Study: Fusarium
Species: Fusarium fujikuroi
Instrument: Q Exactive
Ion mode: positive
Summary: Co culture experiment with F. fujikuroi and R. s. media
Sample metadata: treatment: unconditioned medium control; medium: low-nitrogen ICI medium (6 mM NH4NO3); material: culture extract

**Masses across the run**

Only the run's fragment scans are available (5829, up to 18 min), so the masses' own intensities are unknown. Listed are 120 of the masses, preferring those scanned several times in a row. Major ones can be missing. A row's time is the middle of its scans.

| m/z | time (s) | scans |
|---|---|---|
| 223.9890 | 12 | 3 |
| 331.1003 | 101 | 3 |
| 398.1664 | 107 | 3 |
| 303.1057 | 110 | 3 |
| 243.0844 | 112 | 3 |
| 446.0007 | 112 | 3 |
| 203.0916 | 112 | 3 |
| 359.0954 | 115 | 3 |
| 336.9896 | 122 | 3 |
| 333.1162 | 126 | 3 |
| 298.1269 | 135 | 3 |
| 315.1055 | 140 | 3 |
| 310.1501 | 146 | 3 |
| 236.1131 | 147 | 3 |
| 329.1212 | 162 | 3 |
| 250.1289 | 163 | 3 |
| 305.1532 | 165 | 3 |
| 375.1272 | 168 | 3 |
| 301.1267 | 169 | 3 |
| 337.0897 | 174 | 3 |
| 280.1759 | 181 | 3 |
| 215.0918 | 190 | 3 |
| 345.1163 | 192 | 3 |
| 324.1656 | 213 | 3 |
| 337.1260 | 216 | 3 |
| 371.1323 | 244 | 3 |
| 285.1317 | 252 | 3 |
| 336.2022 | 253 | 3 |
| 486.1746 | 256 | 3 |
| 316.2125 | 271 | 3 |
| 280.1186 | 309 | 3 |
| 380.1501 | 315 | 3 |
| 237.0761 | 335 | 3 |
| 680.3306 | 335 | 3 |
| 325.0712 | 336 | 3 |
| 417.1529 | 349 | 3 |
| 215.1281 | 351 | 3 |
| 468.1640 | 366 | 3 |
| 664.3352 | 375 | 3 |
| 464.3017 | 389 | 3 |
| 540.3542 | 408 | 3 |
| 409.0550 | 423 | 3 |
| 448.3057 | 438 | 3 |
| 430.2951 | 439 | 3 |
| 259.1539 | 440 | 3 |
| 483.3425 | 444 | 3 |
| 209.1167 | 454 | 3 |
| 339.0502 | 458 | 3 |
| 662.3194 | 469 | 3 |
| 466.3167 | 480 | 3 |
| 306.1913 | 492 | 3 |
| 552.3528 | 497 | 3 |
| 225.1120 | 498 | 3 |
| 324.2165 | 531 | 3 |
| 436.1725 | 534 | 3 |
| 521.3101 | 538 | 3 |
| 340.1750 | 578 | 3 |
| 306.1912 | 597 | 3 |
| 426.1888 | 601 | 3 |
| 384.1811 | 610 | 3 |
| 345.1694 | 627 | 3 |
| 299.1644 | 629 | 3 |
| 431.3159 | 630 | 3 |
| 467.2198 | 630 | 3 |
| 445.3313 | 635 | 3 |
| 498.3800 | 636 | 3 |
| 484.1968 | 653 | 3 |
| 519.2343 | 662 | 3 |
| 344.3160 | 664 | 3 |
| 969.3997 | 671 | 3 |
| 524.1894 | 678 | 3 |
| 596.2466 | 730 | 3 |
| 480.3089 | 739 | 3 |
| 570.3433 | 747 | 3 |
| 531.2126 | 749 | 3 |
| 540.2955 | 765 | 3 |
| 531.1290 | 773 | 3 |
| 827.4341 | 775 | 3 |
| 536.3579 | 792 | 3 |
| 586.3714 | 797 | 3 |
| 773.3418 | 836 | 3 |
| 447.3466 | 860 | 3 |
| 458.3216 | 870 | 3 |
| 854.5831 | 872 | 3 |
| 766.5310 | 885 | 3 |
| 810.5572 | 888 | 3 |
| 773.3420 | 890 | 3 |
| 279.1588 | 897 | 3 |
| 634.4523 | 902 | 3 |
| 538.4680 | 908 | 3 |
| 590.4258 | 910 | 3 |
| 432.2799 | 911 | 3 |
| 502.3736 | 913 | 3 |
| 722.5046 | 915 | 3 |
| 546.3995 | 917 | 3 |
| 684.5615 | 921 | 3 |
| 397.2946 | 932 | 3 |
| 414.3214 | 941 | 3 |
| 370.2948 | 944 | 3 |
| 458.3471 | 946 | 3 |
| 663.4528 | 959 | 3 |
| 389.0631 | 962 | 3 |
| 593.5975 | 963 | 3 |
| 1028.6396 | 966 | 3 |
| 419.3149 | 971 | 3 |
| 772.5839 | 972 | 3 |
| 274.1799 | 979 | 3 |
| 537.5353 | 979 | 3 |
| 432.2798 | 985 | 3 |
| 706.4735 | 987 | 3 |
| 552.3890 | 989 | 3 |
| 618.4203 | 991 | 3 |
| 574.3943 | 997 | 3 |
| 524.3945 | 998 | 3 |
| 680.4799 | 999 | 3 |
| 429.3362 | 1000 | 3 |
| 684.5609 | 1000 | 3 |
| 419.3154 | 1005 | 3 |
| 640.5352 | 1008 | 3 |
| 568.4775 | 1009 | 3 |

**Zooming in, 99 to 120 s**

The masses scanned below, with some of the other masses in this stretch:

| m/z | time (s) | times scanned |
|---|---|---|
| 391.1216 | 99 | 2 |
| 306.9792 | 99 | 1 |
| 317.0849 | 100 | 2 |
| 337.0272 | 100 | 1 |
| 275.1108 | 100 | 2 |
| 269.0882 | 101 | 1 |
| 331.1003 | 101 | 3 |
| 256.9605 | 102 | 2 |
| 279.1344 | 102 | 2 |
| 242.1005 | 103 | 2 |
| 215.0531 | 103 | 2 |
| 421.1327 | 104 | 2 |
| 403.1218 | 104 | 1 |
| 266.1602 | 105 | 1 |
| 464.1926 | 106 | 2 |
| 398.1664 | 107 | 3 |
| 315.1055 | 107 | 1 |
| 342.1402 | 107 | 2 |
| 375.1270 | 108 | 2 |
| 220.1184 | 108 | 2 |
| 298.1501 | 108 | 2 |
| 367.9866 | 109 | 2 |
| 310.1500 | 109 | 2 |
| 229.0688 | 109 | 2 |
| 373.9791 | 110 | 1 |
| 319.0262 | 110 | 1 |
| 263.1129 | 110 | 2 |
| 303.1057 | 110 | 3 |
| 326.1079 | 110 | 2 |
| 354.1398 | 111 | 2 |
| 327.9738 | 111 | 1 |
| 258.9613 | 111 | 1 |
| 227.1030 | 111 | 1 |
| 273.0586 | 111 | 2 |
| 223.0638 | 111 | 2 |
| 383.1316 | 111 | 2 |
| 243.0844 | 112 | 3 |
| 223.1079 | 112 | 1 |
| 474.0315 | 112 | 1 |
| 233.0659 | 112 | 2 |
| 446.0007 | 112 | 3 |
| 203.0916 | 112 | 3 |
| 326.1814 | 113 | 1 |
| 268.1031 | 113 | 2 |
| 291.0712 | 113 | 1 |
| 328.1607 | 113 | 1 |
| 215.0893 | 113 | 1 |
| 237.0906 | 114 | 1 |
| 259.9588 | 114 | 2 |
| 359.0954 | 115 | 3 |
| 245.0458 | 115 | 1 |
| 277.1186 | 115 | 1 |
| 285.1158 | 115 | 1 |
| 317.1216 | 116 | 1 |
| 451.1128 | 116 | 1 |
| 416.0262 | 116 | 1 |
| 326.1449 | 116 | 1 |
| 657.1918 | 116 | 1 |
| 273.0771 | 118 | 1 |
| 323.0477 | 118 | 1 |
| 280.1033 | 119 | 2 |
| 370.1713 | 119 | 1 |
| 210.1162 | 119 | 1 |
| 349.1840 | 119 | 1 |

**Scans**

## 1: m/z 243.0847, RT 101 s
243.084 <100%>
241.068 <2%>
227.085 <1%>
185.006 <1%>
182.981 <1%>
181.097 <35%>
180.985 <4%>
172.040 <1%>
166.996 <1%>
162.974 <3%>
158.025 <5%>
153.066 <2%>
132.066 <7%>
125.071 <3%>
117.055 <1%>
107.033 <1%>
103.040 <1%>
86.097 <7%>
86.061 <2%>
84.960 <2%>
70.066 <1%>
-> Low-mass fragments fit 132.066 C5H10NO3+, 125.071 C6H9N2O+, 86.061 C4H8NO+.

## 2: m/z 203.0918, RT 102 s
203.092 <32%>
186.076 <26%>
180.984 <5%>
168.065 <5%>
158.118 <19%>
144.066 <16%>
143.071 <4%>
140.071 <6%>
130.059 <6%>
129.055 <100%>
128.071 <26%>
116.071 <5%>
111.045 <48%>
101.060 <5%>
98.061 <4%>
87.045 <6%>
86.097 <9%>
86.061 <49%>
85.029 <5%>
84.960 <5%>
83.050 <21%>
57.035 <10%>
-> Tentative composition C9H15O5+. Another ion of the same compound would help confirm this. Confidence 0.68.
Fragment ions: 57.035 C3H5O+ loss of C6H10O4 | 83.050 C5H7O+ loss of C4H8O4 | 85.029 C4H5O2+ loss of C5H10O3 | 87.045 C4H7O2+ loss of C5H8O3 | 101.060 C5H9O2+ loss of C4H6O3 | 111.045 C6H7O2+ loss of C3H8O3 | 129.055 C6H9O3+ loss of C3H6O2 | 143.071 C7H11O3+ loss of C2H4O2 | 203.092 C9H15O5+ (precursor)

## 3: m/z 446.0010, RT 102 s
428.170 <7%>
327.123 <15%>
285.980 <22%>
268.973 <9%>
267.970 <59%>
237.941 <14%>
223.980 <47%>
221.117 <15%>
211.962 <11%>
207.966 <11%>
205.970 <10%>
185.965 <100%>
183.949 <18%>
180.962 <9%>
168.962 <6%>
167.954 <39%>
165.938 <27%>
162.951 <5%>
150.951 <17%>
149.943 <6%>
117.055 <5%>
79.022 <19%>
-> Reads as inorganic or metal-containing ion. Confidence 0.80.

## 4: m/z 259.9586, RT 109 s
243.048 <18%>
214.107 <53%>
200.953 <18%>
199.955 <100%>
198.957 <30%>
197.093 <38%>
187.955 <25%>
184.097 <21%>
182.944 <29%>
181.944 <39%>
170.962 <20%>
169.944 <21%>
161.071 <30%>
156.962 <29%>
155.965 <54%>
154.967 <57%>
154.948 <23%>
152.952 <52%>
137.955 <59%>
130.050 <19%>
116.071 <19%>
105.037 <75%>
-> Unknown.

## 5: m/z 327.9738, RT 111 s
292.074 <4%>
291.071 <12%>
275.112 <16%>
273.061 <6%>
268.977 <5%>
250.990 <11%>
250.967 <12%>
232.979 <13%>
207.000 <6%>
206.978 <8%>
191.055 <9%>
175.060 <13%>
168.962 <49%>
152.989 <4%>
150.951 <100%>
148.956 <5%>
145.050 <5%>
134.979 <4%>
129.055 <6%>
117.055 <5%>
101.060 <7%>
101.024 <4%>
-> Low-mass fragments fit 117.055 C5H9O3+, 101.060 C5H9O2+.

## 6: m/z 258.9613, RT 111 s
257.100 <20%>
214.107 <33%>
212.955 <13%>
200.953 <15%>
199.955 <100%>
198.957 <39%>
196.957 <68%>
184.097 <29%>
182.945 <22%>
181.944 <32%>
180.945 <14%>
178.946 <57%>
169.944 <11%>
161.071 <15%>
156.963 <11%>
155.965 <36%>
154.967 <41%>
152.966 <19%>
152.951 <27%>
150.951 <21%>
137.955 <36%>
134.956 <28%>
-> Reads as inorganic or metal-containing ion. Confidence 0.80.

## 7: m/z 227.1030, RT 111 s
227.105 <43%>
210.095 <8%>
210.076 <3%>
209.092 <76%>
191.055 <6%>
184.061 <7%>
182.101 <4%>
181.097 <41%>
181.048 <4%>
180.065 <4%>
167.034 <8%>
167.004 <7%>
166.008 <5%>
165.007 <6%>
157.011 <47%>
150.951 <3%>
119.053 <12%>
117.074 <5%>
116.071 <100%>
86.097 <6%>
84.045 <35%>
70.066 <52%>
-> [M+H]+ of PyroGlu-Pro (C10H14N2O4); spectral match. O=C1CCC(C(=O)N2CCCC2C(=O)O)N1.
Fragment ions: 70.066 C4H8N+ pyrrolinium (proline/pyrrolidine immonium) | 84.045 C4H6NO+ loss of C6H9NO3 | 86.097 C5H12N+ loss of C5H3NO4 | 116.071 C5H10NO2+ loss of C5H5NO2 | 167.034 C8H7O4+ loss of C2H8N2 | 180.065 C9H10NO3+ loss of CH5NO | 181.097 C9H13N2O2+ loss of CH2O2 | 184.061 C8H10NO4+ loss of C2H5N | 209.092 C10H13N2O3+ loss of H2O | 210.076 C10H12NO4+ loss of NH3 | 227.105 C10H15N2O4+ (precursor)

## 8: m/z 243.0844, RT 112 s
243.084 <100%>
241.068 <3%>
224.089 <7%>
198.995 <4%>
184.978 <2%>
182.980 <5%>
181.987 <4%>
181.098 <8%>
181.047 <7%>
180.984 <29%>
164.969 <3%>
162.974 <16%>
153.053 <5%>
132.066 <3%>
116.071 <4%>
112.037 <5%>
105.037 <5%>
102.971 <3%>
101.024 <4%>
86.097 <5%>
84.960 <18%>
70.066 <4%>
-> Low-mass fragments fit 132.066 C5H10NO3+, 101.024 C4H5O3+, 70.066 C4H8N+.

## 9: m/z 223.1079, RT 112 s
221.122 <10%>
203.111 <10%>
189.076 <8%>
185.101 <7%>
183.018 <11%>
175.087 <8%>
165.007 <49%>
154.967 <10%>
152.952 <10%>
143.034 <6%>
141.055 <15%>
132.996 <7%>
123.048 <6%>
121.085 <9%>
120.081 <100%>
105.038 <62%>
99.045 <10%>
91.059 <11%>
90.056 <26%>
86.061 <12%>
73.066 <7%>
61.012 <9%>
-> C11H15N2O3+; most likely C11H14N2O3 as [M+H]+. No structure assigned. Much of the strong signal is not assigned to this ion.

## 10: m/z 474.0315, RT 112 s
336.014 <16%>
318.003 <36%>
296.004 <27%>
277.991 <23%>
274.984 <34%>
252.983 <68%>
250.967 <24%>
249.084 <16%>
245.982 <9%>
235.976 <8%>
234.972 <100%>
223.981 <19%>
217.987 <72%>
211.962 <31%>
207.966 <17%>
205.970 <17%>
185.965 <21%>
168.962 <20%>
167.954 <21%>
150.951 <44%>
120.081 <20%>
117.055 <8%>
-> Reads as inorganic or metal-containing ion. Confidence 0.80.

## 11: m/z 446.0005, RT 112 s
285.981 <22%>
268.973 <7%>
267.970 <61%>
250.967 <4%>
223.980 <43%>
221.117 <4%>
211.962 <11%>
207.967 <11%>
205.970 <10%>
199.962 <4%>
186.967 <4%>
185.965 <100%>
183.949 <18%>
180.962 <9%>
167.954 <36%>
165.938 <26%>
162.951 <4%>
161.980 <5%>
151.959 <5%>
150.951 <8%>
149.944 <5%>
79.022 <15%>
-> Reads as inorganic or metal-containing ion. Confidence 0.80.

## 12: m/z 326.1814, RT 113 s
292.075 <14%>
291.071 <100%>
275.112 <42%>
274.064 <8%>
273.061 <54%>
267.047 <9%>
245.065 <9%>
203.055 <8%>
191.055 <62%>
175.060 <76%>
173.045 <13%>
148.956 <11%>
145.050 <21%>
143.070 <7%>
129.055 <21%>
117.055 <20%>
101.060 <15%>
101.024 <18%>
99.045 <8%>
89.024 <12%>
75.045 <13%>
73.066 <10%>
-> Low-mass fragments fit 117.055 C5H9O3+, 101.060 C5H9O2+, 101.024 C4H5O3+, 99.045 C5H7O2+, 89.024 C3H5O3+, 75.045 C3H7O2+, 73.066 C4H9O+.

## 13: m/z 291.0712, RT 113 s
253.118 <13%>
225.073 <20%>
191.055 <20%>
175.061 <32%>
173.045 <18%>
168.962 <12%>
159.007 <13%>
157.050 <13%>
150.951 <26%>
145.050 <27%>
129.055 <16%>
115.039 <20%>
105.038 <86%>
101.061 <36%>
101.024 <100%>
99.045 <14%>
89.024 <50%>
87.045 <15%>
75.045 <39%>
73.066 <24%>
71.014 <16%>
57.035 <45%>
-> Tentative composition C11H15O9+. Confidence 0.79.
Fragment ions: 57.035 C3H5O+ | 71.014 C3H3O2+ | 73.066 C4H9O+ | 75.045 C3H7O2+ | 87.045 C4H7O2+ | 89.024 C3H5O3+ | 99.045 C5H7O2+ loss of C6H8O7 | 101.024 C4H5O3+ loss of C7H10O6 | 101.061 C5H9O2+ loss of C6H6O7 | 115.039 C5H7O3+ loss of C6H8O6 | 129.055 C6H9O3+ loss of C5H6O6 | 145.050 C6H9O4+ loss of C5H6O5 | 157.050 C7H9O4+ loss of C4H6O5 | 173.045 C7H9O5+ loss of C4H6O4 | 175.061 C7H11O5+ loss of C4H4O4 | 191.055 C7H11O6+ loss of C4H4O3

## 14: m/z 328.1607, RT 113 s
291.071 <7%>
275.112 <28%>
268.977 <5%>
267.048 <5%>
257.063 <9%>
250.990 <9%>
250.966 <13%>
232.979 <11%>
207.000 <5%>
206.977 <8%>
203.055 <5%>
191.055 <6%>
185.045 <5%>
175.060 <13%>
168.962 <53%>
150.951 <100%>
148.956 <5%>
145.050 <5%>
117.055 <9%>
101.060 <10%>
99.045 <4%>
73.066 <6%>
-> Tentative composition C12H26NO9+. Another ion of the same compound would help confirm this. Much of the strong signal is not assigned to this ion.

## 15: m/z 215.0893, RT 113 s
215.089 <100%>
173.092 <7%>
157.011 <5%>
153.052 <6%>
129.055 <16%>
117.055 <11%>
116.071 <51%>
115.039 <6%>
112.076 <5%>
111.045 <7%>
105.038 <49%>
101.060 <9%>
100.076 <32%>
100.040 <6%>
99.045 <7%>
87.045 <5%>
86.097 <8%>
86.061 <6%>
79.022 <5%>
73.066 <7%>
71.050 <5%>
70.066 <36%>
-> Low-mass fragments fit 173.092 C7H13N2O3+, 117.055 C5H9O3+, 112.076 C6H10NO+, 101.060 C5H9O2+, 87.045 C4H7O2+, 86.061 C4H8NO+, 73.066 C4H9O+, 71.050 C4H7O+.

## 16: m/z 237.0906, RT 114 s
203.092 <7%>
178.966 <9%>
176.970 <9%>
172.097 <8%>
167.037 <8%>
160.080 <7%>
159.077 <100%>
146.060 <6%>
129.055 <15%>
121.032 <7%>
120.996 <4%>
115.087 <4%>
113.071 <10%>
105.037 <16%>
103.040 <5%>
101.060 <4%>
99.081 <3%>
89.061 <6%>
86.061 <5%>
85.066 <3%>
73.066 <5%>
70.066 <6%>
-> Low-mass fragments fit 159.077 C6H11N2O3+, 129.055 C6H9O3+, 113.071 C5H9N2O+, 103.040 C4H7O3+, 89.061 C4H9O2+, 70.066 C4H8N+. Ranked ion formulas (unconfirmed): C8H17N2O4S+, score 0.35.

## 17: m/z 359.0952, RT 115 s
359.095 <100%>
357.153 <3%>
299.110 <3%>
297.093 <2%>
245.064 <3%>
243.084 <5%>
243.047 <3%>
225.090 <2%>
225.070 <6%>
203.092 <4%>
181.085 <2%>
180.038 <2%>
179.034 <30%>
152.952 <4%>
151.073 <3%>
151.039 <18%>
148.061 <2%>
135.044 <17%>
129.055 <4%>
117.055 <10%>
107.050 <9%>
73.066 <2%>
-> C13H20NaO10+; most likely C13H20O10 as [M+Na]+. No structure assigned. Another ion of the same compound would help confirm this. Confidence 0.73.
Fragment ions: 73.066 C4H9O+ | 107.050 C7H7O+ | 117.055 C5H9O3+ | 129.055 C6H9O3+ | 135.044 C8H7O2+ | 151.039 C8H7O3+ | 151.073 C7H12NaO2+ | 179.034 C9H7O4+ | 203.092 C9H15O5+ loss of C4H5NaO5 | 243.047 C8H12NaO7+ loss of C5H8O3 | 243.084 C9H16NaO6+ loss of C4H4O4 | 245.064 C8H14NaO7+ loss of C5H6O3 | 359.095 C13H20NaO10+ (precursor)

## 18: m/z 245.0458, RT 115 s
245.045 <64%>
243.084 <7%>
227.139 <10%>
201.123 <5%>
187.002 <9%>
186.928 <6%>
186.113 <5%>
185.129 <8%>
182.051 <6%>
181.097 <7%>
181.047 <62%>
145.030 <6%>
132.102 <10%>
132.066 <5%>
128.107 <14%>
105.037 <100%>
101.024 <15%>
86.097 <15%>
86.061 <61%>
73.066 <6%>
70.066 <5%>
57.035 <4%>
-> Low-mass fragments fit 86.061 C4H8NO+.

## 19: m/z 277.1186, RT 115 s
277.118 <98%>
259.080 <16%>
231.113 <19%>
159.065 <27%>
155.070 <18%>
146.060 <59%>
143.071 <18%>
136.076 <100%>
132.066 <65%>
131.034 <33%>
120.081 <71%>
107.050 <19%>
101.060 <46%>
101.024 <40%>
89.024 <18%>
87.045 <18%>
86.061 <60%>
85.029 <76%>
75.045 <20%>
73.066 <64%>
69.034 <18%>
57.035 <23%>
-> Tentatively cyclo(3-Hydroxy-Pro-Tyr), O=C1NC(Cc2ccc(O)cc2)C(=O)N2CC(O)CC12 or a related isomer (C14H16N2O4, [M+H]+). Confidence 0.50.
Ranked candidates for C14H16N2O4 [M+H]+: 0.10 cyclo(3-Hydroxy-Pro-Tyr), O=C1NC(Cc2ccc(O)cc2)C(=O)N2CC(O)CC12 | 0.90 none of these
Fragment ions: 57.035 C3H5O+ | 69.034 C4H5O+ | 73.066 C4H9O+ | 75.045 C3H7O2+ | 85.029 C4H5O2+ loss of C10H12N2O2 | 86.061 C4H8NO+ loss of C10H9NO3 | 87.045 C4H7O2+ loss of C10H10N2O2 | 89.024 C3H5O3+ loss of C11H12N2O | 101.024 C4H5O3+ loss of C10H12N2O | 101.060 C5H9O2+ loss of C9H8N2O2 | 107.050 C7H7O+ loss of C7H10N2O3 | 120.081 C8H10N+ loss of C6H7NO4 | 131.034 C5H7O4+ loss of C9H10N2 | 132.066 C5H10NO3+ loss of C9H7NO | 136.076 C8H10NO+ loss of C6H7NO3 | 143.071 C7H11O3+ loss of C7H6N2O | 146.060 C9H8NO+ loss of C5H9NO3 | 155.070 C8H11O3+ loss of C6H6N2O | 159.065 C7H11O4+ loss of C7H6N2 | 231.113 C13H15N2O2+ loss of CH2O2

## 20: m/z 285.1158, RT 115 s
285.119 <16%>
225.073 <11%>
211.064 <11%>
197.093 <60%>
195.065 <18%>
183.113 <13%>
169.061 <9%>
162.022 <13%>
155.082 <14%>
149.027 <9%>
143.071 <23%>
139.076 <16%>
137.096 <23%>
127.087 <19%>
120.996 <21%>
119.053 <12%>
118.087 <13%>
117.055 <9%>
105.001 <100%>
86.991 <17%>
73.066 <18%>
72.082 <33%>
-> Low-mass fragments fit 143.071 C7H11O3+, 137.096 C9H13O+, 127.087 C6H11N2O+, 118.087 C5H12NO2+, 117.055 C5H9O3+, 73.066 C4H9O+, 72.082 C4H10N+.

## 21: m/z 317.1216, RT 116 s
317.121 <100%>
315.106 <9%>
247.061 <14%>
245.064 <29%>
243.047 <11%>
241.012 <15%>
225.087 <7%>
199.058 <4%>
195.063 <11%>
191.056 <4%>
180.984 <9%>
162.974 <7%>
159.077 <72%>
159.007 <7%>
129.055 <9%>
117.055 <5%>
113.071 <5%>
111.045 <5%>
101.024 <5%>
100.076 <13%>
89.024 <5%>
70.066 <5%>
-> Low-mass fragments fit 159.077 C6H11N2O3+, 129.055 C6H9O3+, 117.055 C5H9O3+, 113.071 C5H9N2O+, 111.045 C6H7O2+, 101.024 C4H5O3+, 100.076 C5H10NO+, 89.024 C3H5O3+, 70.066 C4H8N+.

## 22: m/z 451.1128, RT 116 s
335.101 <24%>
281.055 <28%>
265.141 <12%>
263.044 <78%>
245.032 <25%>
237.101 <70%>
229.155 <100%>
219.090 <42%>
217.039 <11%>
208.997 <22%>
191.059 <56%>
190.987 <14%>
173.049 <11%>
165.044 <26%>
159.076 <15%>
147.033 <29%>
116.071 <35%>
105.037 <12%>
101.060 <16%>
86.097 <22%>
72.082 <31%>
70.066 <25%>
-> Low-mass fragments fit 159.076 C6H11N2O3+, 116.071 C5H10NO2+, 101.060 C5H9O2+, 86.097 C5H12N+, 72.082 C4H10N+, 70.066 C4H8N+. Possible markers: 86.097 (leucine or isoleucine immonium), 70.066 (proline immonium). Ranked ion formulas (unconfirmed): C16H24N2O11P+, score 0.13.

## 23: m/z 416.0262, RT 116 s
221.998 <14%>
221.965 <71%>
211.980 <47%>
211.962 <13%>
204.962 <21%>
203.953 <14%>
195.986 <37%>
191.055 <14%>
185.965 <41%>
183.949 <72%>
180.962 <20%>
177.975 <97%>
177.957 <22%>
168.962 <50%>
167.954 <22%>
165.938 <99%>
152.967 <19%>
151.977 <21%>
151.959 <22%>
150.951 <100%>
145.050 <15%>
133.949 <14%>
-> Reads as inorganic or metal-containing ion. Confidence 0.80.

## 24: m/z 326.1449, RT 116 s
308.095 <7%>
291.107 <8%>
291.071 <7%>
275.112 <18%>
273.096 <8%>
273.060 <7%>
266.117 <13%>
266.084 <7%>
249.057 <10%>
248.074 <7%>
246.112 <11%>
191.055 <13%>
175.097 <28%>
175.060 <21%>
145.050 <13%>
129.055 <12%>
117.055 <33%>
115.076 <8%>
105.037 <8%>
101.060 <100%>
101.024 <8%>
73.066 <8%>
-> C12H24NO9+; most likely C12H20O9 as [M+NH4]+. No structure assigned. Confidence 0.83.
Fragment ions: 73.066 C4H9O+ | 101.024 C4H5O3+ | 101.060 C5H9O2+ | 115.076 C6H11O2+ | 117.055 C5H9O3+ | 129.055 C6H9O3+ loss of C6H15NO6 | 145.050 C6H9O4+ loss of C6H15NO5 | 175.060 C7H11O5+ loss of C5H13NO4 | 175.097 C8H15O4+ loss of C4H9NO5 | 191.055 C7H11O6+ loss of C5H13NO3 | 291.107 C12H19O8+ loss of H2O + NH3

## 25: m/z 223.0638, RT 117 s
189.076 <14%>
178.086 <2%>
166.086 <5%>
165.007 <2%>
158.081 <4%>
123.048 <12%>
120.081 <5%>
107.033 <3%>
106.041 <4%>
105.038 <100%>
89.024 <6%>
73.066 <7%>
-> Precursor loses H2S to 189.076. Low-mass fragments fit 89.024 C3H5O3+, 73.066 C4H9O+.

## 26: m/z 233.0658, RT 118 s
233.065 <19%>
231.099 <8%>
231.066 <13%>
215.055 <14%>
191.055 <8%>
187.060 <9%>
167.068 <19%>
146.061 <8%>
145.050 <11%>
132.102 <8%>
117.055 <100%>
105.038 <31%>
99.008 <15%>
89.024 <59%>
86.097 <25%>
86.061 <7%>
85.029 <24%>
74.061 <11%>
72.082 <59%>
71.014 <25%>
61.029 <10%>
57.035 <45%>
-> Precursor loses H2O to 215.055, C6H10O5 to 71.014, C6H8O6 to 57.035. Low-mass fragments fit 117.055 C5H9O3+, 99.008 C4H3O3+, 89.024 C3H5O3+, 86.061 C4H8NO+, 85.029 C4H5O2+, 74.061 C3H8NO+, 71.014 C3H3O2+.

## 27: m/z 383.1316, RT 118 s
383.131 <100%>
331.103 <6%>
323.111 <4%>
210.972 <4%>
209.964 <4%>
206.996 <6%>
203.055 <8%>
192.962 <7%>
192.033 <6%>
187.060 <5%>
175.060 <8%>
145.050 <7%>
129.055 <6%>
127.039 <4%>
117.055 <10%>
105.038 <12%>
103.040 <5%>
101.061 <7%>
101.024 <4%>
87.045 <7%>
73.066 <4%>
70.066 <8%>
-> Precursor loses C2H4O2 to 323.111. Low-mass fragments fit 129.055 C6H9O3+, 127.039 C6H7O3+, 117.055 C5H9O3+, 103.040 C4H7O3+, 101.061 C5H9O2+, 101.024 C4H5O3+, 87.045 C4H7O2+, 73.066 C4H9O+, 70.066 C4H8N+. Possible markers: 70.066 (proline immonium).

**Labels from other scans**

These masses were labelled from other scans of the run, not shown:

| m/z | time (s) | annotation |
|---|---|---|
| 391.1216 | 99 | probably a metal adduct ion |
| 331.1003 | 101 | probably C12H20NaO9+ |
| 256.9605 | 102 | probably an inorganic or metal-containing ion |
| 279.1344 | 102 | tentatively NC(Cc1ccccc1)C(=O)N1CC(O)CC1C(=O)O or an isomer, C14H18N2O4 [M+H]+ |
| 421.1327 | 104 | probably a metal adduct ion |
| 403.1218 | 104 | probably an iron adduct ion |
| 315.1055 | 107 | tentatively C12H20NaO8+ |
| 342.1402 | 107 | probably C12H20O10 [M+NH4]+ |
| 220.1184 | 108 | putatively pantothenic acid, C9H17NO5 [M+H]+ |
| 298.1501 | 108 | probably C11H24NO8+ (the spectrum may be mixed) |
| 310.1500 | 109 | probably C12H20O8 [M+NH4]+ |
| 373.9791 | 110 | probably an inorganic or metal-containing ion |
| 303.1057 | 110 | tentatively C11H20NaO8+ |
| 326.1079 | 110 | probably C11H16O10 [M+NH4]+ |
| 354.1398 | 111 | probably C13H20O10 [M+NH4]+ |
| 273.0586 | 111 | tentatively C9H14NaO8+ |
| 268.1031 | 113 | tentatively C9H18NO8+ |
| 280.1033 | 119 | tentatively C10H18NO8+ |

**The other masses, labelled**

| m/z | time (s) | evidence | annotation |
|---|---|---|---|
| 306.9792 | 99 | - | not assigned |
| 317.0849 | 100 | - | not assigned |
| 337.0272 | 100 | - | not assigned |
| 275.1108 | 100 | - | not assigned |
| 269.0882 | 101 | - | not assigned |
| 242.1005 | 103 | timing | probably [M+Na]+ of the molecule that gives 220.1184 (putatively pantothenic acid) |
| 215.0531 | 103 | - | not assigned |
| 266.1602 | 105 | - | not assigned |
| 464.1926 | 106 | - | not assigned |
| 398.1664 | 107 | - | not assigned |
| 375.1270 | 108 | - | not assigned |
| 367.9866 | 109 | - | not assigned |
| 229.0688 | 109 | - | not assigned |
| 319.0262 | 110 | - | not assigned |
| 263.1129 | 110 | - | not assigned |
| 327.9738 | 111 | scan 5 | not assigned |
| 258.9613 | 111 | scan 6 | probably an inorganic or metal-containing ion |
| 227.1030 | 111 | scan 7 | putatively PyroGlu-Pro, C10H14N2O4 [M+H]+ |
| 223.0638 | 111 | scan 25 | not assigned |
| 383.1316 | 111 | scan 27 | not assigned |
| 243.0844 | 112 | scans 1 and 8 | not assigned |
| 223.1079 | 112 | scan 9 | probably C11H14N2O3 [M+H]+ (the spectrum may be mixed) |
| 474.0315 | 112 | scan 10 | probably an inorganic or metal-containing ion |
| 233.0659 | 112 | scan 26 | not assigned |
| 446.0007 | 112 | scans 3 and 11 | probably an inorganic or metal-containing ion |
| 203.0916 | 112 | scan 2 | tentatively C9H15O5+ |
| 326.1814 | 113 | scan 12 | not assigned |
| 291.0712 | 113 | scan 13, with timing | probably [M+H-H2O]+ of the molecule that gives 326.1079 (C11H16O10) |
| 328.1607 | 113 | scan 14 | tentatively C12H26NO9+ (the spectrum may be mixed) |
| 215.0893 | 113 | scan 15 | not assigned |
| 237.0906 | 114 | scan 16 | not assigned |
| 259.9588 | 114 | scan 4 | not assigned |
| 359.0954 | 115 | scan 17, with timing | probably [M+Na]+ of the molecule that gives 354.1398 (C13H20O10) |
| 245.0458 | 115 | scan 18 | not assigned |
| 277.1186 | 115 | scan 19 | tentatively cyclo(3-Hydroxy-Pro-Tyr) or an isomer, C14H16N2O4 [M+H]+ |
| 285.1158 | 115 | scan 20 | not assigned |
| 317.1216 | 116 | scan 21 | not assigned |
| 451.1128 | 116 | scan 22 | not assigned |
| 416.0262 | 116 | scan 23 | probably an inorganic or metal-containing ion |
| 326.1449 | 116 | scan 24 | probably C12H20O9 [M+NH4]+ |
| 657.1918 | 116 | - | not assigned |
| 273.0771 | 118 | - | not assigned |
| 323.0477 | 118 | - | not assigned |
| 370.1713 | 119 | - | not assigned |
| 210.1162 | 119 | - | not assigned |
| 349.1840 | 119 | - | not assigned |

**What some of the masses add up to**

- At 108 s, 2 masses probably come from one molecule, putatively pantothenic acid (C9H17NO5): 220.1184 [M+H]+ and 242.1005 [M+Na]+.
- At 110 s, 2 masses probably come from one molecule, C11H16O10: 326.1079 [M+NH4]+ and 291.0712 [M+H-H2O]+.
- At 111 s, 2 masses probably come from one molecule, C13H20O10: 354.1398 [M+NH4]+ and 359.0954 [M+Na]+.